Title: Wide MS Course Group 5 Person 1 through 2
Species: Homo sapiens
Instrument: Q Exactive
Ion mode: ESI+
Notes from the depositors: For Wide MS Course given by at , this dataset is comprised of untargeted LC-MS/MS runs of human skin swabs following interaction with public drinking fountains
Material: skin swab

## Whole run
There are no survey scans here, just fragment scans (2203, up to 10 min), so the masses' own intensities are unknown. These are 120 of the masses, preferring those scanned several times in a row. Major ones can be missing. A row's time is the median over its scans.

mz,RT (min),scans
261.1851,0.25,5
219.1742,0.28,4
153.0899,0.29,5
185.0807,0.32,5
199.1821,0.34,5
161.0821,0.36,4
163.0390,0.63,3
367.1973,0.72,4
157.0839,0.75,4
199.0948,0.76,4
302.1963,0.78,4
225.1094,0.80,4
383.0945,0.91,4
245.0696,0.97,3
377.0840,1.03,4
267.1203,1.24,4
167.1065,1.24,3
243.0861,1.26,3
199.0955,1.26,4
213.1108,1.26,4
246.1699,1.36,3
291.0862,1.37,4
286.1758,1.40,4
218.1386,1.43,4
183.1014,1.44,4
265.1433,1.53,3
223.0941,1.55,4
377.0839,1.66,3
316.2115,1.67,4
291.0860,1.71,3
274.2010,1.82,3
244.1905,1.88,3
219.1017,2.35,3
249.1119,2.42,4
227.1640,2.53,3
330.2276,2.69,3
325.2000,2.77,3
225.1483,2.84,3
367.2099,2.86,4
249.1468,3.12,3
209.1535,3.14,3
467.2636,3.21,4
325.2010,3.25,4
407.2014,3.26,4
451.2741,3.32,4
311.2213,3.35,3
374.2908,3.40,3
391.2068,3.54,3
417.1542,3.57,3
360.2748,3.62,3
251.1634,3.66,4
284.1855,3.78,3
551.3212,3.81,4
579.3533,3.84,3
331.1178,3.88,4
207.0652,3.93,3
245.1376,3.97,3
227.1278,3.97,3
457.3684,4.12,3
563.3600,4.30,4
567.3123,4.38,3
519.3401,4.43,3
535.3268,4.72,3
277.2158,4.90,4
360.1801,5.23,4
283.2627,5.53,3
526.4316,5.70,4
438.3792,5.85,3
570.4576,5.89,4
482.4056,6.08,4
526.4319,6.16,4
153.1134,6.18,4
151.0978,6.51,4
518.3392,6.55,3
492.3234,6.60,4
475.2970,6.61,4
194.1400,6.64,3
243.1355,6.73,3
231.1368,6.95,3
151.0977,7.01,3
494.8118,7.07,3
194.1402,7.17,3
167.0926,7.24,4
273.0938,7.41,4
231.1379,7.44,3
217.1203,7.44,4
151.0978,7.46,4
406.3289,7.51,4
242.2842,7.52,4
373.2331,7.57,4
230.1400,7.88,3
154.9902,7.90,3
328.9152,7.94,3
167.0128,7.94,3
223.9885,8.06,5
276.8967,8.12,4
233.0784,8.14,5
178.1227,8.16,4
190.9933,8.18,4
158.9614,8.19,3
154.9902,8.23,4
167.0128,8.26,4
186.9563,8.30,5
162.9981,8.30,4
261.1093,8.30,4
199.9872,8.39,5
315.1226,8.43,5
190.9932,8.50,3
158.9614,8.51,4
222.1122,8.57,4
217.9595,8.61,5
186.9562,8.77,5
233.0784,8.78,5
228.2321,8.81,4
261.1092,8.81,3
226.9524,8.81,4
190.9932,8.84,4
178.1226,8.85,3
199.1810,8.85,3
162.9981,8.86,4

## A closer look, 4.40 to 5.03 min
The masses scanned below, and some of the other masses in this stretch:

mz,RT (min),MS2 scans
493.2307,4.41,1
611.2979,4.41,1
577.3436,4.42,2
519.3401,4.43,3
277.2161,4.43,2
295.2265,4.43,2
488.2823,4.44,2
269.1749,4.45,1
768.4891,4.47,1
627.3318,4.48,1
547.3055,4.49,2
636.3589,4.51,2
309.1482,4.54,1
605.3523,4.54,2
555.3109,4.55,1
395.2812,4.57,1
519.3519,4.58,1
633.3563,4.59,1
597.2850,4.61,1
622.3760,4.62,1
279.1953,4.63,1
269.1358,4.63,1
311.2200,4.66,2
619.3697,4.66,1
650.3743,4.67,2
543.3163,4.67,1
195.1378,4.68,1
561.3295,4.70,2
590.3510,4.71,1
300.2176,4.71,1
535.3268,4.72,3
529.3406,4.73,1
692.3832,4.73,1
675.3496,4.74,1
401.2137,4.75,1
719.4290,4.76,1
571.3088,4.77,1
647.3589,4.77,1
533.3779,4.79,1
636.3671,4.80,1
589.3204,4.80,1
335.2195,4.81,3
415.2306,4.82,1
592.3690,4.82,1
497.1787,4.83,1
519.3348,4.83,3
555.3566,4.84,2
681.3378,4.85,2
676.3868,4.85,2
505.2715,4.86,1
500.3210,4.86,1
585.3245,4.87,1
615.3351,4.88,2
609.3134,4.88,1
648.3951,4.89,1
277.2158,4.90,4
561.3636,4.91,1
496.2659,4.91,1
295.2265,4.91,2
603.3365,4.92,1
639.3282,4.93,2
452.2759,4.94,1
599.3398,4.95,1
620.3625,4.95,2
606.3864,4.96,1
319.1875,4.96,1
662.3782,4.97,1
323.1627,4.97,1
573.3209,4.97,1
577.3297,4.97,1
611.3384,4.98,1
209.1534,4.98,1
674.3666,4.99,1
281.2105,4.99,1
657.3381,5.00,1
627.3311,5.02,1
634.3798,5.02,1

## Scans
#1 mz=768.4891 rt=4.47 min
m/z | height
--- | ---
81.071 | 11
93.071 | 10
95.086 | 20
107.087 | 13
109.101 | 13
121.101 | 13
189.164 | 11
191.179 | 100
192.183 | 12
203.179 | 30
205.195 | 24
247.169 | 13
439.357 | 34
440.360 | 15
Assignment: Ion C41H70NO12+, likely [M+NH4]+ of C41H66O12; structure open. (p = 0.90). Likely class: Prenol lipids.
Ranked candidates for C41H66O12 [M+NH4]+: Saponin PE, CC1(C)CCC2(C(=O)O)CCC3(C)C(=CCC4C5(C)CCC(OC6OCC(O)C(O)C6OC6OC(CO)C(O)C(O)C6O)C(C)(C)C5CCC43C)C2C1 (0.19); CC1(C)CCC2(C(=O)O)CCC3(C)C(=CCC4C5(C)CCC(OC6OC(CO)C(O)C(O)C6OC6OCC(O)C(O)C6O)C(C)(C)C5CCC43C)C2C1 (0.08); CC1(C)CCC2(C(=O)OC3OC(CO)C(O)C(O)C3O)CCC3(C)C(=CCC4C5(C)CCC(OC6OCC(O)C(O)C6O)C(C)(C)C5CCC43C)C2C1 (0.07); CC1(C)CCC2(C(=O)O)CCC3(C)C(=CCC4C5(C)CCC(OC6OC(CO)C(O)C(OC7OCC(O)C(O)C7O)C6O)C(C)(C)C5CCC43C)C2C1 (0.05); CC1(C)CCC2(C(=O)O)CCC3(C)C(=CCC4C5(C)CCC(OC6OC(COC7OC(CO)C(O)C7O)C(O)C(O)C6O)C(C)(C)C5CCC43C)C2C1 (0.05); not listed (0.56)
Peaks: m/z 81.071 C6H9+; m/z 95.086 C7H11+; m/z 109.101 C8H13+; m/z 189.164 C14H21+; m/z 191.179 C14H23+; m/z 203.179 C15H23+; m/z 205.195 C15H25+; m/z 247.169 C16H23O2+; m/z 439.357 C30H47O2+

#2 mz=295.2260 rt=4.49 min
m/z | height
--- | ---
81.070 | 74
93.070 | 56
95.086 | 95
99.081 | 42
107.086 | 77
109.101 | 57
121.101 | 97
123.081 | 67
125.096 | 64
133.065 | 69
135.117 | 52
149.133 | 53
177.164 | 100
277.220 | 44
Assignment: Ion C18H31O3+, likely [M+H]+ of C18H30O3; structure open. (p = 0.94).
Peaks: m/z 81.070 C6H9+; m/z 93.070 C7H9+; m/z 95.086 C7H11+; m/z 99.081 C6H11O+; m/z 107.086 C8H11+; m/z 109.101 C8H13+; m/z 133.065 C9H9O+; m/z 135.117 C10H15+; m/z 149.133 C11H17+; m/z 177.164 C13H21+

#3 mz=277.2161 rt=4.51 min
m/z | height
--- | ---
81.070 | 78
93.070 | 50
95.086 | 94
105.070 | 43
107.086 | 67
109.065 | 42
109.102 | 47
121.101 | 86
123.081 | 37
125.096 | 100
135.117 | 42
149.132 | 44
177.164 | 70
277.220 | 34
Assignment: Appears at about the same time as scan 2, and the two masses fit one molecule, C18H30O3, as [M+H]+ there and [M+H-H2O]+ here. So this ion is probably C18H29O2+.
Peaks: m/z 81.070 C6H9+; m/z 93.070 C7H9+; m/z 95.086 C7H11+; m/z 105.070 C8H9+; m/z 107.086 C8H11+; m/z 109.065 C7H9O+; m/z 109.102 C8H13+; m/z 135.117 C10H15+; m/z 149.132 C11H17+; m/z 177.164 C13H21+

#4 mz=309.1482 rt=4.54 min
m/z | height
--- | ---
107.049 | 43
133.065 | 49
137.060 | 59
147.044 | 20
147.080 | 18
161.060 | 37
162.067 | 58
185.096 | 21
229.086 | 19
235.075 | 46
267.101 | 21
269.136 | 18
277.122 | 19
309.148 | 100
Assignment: Ion formula C20H21O3+; adduct and structure open. (p = 0.98).
Peaks: m/z 107.049 C7H7O+; m/z 133.065 C9H9O+; m/z 137.060 C8H9O2+; m/z 147.044 C9H7O2+; m/z 147.080 C10H11O+; m/z 161.060 C10H9O2+; m/z 162.067 C10H10O2+•; m/z 185.096 C13H13O+; m/z 229.086 C14H13O3+; m/z 235.075 C16H11O2+; m/z 267.101 C17H15O3+; m/z 277.122 C19H17O2+; m/z 309.148 C20H21O3+ (precursor)

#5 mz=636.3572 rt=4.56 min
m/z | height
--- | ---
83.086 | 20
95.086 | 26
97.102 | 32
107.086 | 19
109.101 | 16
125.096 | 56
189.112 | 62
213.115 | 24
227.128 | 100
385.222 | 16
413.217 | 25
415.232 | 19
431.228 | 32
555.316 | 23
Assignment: Ion formula C30H54NO13+; adduct and structure open. (p = 0.98).
Peaks: m/z 83.086 C6H11+; m/z 95.086 C7H11+; m/z 97.102 C7H13+; m/z 107.086 C8H11+; m/z 109.101 C8H13+; m/z 189.112 C9H17O4+; m/z 213.115 C14H15NO+•; m/z 227.128 C12H19O4+; m/z 385.222 C20H33O7+; m/z 413.217 C21H33O8+; m/z 415.232 C21H35O8+; m/z 431.228 C21H35O9+; m/z 555.316 C29H47O10+

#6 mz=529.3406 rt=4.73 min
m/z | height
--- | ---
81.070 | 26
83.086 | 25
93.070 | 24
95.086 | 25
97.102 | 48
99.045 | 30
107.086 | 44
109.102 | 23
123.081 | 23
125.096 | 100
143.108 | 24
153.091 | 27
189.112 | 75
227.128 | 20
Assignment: By mass alone: 109.102 C8H13+, 107.086 C8H11+, 99.045 C5H7O2+, 97.102 C7H13+, 95.086 C7H11+, 93.070 C7H9+, 83.086 C6H11+, 81.070 C6H9+.

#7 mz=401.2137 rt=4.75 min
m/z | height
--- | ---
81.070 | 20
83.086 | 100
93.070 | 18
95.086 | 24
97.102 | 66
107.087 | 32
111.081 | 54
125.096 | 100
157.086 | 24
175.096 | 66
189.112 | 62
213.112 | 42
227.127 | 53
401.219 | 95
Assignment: By mass alone: 157.086 C8H13O3+, 111.081 C7H11O+, 97.102 C7H13+, 95.086 C7H11+, 93.070 C7H9+, 83.086 C6H11+, 81.070 C6H9+.

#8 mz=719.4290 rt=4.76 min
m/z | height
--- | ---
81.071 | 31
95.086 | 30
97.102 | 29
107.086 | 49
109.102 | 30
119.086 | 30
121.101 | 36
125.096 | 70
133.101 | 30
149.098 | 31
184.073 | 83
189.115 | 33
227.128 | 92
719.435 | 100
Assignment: By mass alone: 119.086 C9H11+, 109.102 C8H13+, 107.086 C8H11+, 97.102 C7H13+, 95.086 C7H11+, 81.071 C6H9+.

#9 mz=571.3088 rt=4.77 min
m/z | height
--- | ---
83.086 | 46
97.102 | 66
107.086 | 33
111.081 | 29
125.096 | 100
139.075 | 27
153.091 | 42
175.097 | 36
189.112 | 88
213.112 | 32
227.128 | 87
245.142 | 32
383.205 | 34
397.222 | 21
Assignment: Ion formula probably C29H47O11+. This scan alone may not settle the call. (p = 0.65).
Peaks: m/z 83.086 C6H11+; m/z 97.102 C7H13+; m/z 107.086 C8H11+; m/z 111.081 C7H11O+; m/z 139.075 C8H11O2+; m/z 153.091 C9H13O2+; m/z 175.097 C8H15O4+; m/z 189.112 C9H17O4+; m/z 213.112 C11H17O4+; m/z 227.128 C12H19O4+; m/z 383.205 C20H31O7+; m/z 397.222 C21H33O7+

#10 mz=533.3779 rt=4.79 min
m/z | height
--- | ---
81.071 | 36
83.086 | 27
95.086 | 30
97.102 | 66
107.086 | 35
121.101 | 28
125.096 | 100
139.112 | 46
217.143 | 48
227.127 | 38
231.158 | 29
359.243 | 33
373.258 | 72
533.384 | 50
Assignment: By mass alone: 139.112 C9H15O+, 107.086 C8H11+, 97.102 C7H13+, 95.086 C7H11+, 83.086 C6H11+, 81.071 C6H9+.

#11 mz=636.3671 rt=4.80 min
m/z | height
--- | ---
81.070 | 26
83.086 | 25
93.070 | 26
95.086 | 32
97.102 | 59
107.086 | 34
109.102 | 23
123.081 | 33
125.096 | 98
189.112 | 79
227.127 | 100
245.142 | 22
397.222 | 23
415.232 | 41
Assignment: By mass alone: 109.102 C8H13+, 107.086 C8H11+, 97.102 C7H13+, 95.086 C7H11+, 93.070 C7H9+, 83.086 C6H11+, 81.070 C6H9+.

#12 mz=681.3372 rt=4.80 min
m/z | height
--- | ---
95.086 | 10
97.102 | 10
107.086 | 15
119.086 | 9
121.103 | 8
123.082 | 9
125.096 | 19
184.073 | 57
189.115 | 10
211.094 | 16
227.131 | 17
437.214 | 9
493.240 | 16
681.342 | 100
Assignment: By mass alone: 119.086 C9H11+, 107.086 C8H11+, 97.102 C7H13+, 95.086 C7H11+.

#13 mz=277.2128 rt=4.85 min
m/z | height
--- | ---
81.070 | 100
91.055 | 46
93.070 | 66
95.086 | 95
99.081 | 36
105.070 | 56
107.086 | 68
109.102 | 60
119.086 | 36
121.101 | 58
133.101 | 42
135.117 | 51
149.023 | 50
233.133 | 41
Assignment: By mass alone: 109.102 C8H13+, 99.081 C6H11O+, 95.086 C7H11+, 81.070 C6H9+. Ranked ion formulas (unconfirmed): C13H29N2O4+ 0.08.

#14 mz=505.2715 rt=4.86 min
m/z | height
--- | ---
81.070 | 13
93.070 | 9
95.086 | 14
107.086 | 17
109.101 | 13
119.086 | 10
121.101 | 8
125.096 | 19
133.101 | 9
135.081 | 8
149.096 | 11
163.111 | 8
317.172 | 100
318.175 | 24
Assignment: By mass alone: 149.096 C10H13O+, 119.086 C9H11+, 109.101 C8H13+, 107.086 C8H11+, 95.086 C7H11+, 93.070 C7H9+, 81.070 C6H9+.

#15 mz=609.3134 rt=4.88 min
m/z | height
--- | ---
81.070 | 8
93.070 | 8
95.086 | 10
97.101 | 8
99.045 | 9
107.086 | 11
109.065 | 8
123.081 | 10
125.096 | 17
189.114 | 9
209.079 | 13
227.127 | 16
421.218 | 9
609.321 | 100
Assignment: By mass alone: 109.065 C7H9O+, 107.086 C8H11+, 99.045 C5H7O2+, 97.101 C7H13+, 95.086 C7H11+, 93.070 C7H9+, 81.070 C6H9+.

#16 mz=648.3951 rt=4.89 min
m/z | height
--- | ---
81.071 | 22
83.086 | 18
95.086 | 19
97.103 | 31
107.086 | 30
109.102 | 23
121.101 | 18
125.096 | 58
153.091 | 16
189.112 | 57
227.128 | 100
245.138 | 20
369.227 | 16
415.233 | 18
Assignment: Ion formula probably C32H58NO12+.
Peaks: m/z 81.071 C6H9+; m/z 83.086 C6H11+; m/z 95.086 C7H11+; m/z 107.086 C8H11+; m/z 109.102 C8H13+; m/z 153.091 C9H13O2+; m/z 189.112 C9H17O4+; m/z 227.128 C12H19O4+; m/z 245.138 C12H21O5+; m/z 369.227 C20H33O6+; m/z 415.233 C21H35O8+

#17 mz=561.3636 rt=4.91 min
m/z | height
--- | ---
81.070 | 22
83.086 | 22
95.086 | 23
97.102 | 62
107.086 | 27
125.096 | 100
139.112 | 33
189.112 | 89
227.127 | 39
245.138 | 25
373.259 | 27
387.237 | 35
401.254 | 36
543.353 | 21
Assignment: Neutral losses: H2O to 543.353. Ranked ion formulas (unconfirmed): C29H53O10+ 0.87; C30H49N4O6+ 0.11. Top candidate: [M+H]+ of C29H52O10. If C29H53O10+: fragment formulas: 543.353 C29H51O9+, 401.254 C21H37O7+, 387.237 C20H35O7+, 373.259 C20H37O6+, 245.138 C12H21O5+, 227.127 C12H19O4+, 189.112 C9H17O4+, 139.112 C9H15O+, 107.086 C8H11+, 97.102 C7H13+, 95.086 C7H11+, 83.086 C6H11+, 81.070 C6H9+.

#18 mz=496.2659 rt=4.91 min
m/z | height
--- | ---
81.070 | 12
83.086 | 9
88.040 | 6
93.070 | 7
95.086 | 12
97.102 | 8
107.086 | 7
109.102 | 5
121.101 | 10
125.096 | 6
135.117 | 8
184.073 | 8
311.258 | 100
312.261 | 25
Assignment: Ion formula C22H43NO9P+; adduct and structure open. (p = 1.00).
Peaks: m/z 81.070 C6H9+; m/z 83.086 C6H11+; m/z 88.040 C3H6NO2+; m/z 93.070 C7H9+; m/z 95.086 C7H11+; m/z 97.102 C7H13+; m/z 107.086 C8H11+; m/z 109.102 C8H13+; m/z 135.117 C10H15+; m/z 184.073 C5H15NO4P+; m/z 311.258 C19H35O3+

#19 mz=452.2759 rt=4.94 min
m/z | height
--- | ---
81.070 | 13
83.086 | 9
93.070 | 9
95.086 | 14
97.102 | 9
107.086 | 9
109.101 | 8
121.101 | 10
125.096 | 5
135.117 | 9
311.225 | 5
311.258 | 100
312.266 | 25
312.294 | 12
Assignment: Fragments are those of a lysophosphatidylethanolamine. Mass fits LPE 16:1, C21H42NO7P, as [M+H]+.
Peaks: m/z 81.070 C6H9+; m/z 83.086 C6H11+; m/z 93.070 C7H9+; m/z 95.086 C7H11+; m/z 97.102 C7H13+; m/z 107.086 C8H11+; m/z 109.101 C8H13+; m/z 135.117 C10H15+; m/z 311.258 C19H35O3+

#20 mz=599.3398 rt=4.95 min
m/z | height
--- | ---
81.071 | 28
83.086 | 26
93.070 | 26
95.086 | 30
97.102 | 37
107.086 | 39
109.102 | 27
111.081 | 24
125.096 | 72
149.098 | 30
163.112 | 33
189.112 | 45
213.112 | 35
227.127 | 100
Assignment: By mass alone: 163.112 C11H15O+, 111.081 C7H11O+, 109.102 C8H13+, 107.086 C8H11+, 97.102 C7H13+, 95.086 C7H11+, 93.070 C7H9+, 83.086 C6H11+, 81.071 C6H9+. Ranked ion formulas (unconfirmed): C31H51O11+ 0.46; C29H52NaO11+ 0.20.

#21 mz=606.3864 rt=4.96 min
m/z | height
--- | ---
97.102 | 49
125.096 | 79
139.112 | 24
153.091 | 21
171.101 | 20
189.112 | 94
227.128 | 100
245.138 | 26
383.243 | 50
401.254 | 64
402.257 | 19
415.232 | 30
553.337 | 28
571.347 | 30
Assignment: Ion formula probably C30H56NO11+.
Peaks: m/z 97.102 C7H13+; m/z 139.112 C9H15O+; m/z 153.091 C9H13O2+; m/z 171.101 C9H15O3+; m/z 189.112 C9H17O4+; m/z 227.128 C12H19O4+; m/z 245.138 C12H21O5+; m/z 383.243 C21H35O6+; m/z 401.254 C21H37O7+; m/z 415.232 C21H35O8+; m/z 553.337 C30H49O9+; m/z 571.347 C30H51O10+

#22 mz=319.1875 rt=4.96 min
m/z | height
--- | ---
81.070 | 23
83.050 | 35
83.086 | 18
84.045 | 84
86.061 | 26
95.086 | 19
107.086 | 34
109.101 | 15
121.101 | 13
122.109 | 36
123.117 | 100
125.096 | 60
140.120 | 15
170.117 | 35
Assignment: By mass alone: 170.117 C9H16NO2+, 123.117 C9H15+, 109.101 C8H13+, 107.086 C8H11+, 95.086 C7H11+, 86.061 C4H8NO+, 84.045 C4H6NO+, 83.086 C6H11+, 83.050 C5H7O+, 81.070 C6H9+. Ranked ion formulas (unconfirmed): C15H31N2OS2+ 0.12; C14H27N2O6+ 0.08.

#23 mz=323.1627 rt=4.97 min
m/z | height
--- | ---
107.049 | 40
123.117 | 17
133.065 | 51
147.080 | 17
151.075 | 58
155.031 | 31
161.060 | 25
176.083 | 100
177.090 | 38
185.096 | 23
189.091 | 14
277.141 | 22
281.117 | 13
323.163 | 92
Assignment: Neutral losses: C3H6 to 281.117. By mass alone: 123.117 C9H15+, 107.049 C7H7O+. Ranked ion formulas (unconfirmed): C21H23O3+ 0.34.

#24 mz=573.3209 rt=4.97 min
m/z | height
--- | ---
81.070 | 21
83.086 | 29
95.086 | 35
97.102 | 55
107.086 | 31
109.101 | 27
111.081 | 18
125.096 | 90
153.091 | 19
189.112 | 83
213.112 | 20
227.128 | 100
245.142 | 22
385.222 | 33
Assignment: By mass alone: 111.081 C7H11O+, 109.101 C8H13+, 107.086 C8H11+, 97.102 C7H13+, 95.086 C7H11+, 83.086 C6H11+, 81.070 C6H9+. Ranked ion formulas (unconfirmed): C28H49N2O8S+ 0.27.

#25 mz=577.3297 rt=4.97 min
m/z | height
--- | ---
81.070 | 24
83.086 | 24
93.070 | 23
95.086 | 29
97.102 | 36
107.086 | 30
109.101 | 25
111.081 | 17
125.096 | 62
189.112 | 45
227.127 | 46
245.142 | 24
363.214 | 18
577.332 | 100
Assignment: By mass alone: 111.081 C7H11O+, 109.101 C8H13+, 107.086 C8H11+, 97.102 C7H13+, 95.086 C7H11+, 93.070 C7H9+, 83.086 C6H11+, 81.070 C6H9+.

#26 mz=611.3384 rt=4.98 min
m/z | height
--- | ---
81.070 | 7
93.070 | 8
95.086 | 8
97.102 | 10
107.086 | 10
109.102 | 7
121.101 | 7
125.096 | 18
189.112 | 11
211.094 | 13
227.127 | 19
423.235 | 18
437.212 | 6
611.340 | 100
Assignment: Ion formula probably C30H52NaO11+.
Peaks: m/z 81.070 C6H9+; m/z 93.070 C7H9+; m/z 95.086 C7H11+; m/z 97.102 C7H13+; m/z 107.086 C8H11+; m/z 109.102 C8H13+; m/z 189.112 C9H17O4+; m/z 211.094 C9H16NaO4+; m/z 227.127 C12H19O4+; m/z 423.235 C21H36NaO7+; m/z 611.340 C30H52NaO11+ (precursor)

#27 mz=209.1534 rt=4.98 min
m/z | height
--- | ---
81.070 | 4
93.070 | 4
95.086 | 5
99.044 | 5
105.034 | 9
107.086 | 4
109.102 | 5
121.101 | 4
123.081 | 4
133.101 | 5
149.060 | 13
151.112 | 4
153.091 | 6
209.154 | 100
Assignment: Ion C13H21O2+, likely [M+H]+ of C13H20O2; structure open. (p = 0.92).
Peaks: m/z 81.070 C6H9+; m/z 93.070 C7H9+; m/z 95.086 C7H11+; m/z 99.044 C5H7O2+; m/z 105.034 C7H5O+; m/z 107.086 C8H11+; m/z 109.102 C8H13+; m/z 151.112 C10H15O+; m/z 153.091 C9H13O2+; m/z 209.154 C13H21O2+ (precursor)

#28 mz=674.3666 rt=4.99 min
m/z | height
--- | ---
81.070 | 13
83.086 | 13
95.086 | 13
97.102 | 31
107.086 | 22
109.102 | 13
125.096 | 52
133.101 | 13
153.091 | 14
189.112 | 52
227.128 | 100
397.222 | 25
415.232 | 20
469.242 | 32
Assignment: By mass alone: 109.102 C8H13+, 107.086 C8H11+, 97.102 C7H13+, 95.086 C7H11+, 83.086 C6H11+, 81.070 C6H9+.

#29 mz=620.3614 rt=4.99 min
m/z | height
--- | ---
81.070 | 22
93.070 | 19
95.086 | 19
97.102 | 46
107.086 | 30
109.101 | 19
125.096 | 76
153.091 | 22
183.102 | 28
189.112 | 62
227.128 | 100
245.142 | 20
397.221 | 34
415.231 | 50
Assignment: Ion formula probably C30H54NO12+.
Peaks: m/z 81.070 C6H9+; m/z 93.070 C7H9+; m/z 95.086 C7H11+; m/z 97.102 C7H13+; m/z 107.086 C8H11+; m/z 109.101 C8H13+; m/z 153.091 C9H13O2+; m/z 183.102 C10H15O3+; m/z 189.112 C9H17O4+; m/z 227.128 C12H19O4+; m/z 245.142 C15H19NO2+•; m/z 397.221 C21H33O7+; m/z 415.231 C21H35O8+

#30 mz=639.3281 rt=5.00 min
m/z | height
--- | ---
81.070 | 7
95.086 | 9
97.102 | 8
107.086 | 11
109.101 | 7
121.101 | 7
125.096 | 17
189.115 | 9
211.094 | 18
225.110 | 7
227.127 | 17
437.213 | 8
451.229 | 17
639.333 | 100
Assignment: By mass alone: 109.101 C8H13+, 107.086 C8H11+, 97.102 C7H13+, 95.086 C7H11+, 81.070 C6H9+.

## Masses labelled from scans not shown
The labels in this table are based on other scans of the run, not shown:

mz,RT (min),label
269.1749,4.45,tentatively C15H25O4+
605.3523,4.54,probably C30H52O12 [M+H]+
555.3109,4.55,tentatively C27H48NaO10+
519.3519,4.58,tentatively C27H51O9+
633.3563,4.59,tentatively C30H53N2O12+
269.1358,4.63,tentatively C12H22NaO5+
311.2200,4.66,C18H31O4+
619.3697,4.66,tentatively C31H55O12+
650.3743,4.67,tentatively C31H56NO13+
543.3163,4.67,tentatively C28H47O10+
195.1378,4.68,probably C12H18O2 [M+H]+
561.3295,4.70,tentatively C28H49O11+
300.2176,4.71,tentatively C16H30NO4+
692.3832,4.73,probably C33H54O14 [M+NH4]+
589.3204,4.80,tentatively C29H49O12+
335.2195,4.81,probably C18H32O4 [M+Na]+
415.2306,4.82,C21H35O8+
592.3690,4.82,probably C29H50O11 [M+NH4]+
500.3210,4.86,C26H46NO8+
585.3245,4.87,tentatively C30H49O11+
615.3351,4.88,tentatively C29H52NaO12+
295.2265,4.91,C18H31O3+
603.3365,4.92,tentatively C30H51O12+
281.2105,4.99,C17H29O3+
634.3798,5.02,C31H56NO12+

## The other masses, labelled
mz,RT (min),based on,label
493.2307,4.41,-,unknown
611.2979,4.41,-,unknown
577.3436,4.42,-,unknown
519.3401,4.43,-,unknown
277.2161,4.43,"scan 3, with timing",probably [M+H-H2O]+ of the molecule that gives 295.2265 (C18H30O3)
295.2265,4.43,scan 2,probably C18H30O3 [M+H]+
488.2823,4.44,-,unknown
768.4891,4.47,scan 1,probably C41H66O12 [M+NH4]+
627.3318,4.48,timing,probably [M+Na]+ of the molecule that gives 605.3523 (C30H52O12)
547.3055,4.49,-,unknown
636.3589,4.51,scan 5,C30H54NO13+
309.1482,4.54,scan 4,C20H21O3+
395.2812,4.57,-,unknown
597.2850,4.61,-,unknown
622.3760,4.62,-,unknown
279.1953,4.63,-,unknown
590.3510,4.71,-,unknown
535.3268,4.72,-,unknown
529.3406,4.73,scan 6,unknown
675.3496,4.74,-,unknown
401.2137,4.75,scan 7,unknown
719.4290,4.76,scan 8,unknown
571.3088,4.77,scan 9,tentatively C29H47O11+
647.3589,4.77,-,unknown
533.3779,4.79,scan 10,unknown
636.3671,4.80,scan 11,unknown
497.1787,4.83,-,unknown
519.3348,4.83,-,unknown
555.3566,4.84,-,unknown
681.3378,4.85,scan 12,unknown
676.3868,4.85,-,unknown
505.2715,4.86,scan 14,unknown
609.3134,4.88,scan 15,unknown
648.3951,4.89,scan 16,tentatively C32H58NO12+
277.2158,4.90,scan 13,unknown
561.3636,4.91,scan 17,unknown
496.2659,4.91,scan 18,C22H43NO9P+
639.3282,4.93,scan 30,unknown
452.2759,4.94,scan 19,"LPE 16:1, C21H42NO7P [M+H]+"
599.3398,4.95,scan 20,unknown
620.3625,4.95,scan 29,tentatively C30H54NO12+
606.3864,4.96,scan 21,tentatively C30H56NO11+
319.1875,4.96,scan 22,unknown
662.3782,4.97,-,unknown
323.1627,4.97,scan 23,unknown
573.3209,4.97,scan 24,unknown
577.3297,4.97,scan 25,unknown
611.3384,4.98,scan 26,tentatively C30H52NaO11+
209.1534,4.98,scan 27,probably C13H20O2 [M+H]+
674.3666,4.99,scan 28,unknown
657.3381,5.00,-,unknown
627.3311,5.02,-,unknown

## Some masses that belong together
- At 4.43 min, 2 masses probably come from one molecule, C18H30O3: 295.2265 [M+H]+ and 277.2161 [M+H-H2O]+.
- At 4.54 min, 2 masses probably come from one molecule, C30H52O12: 605.3523 [M+H]+ and 627.3318 [M+Na]+.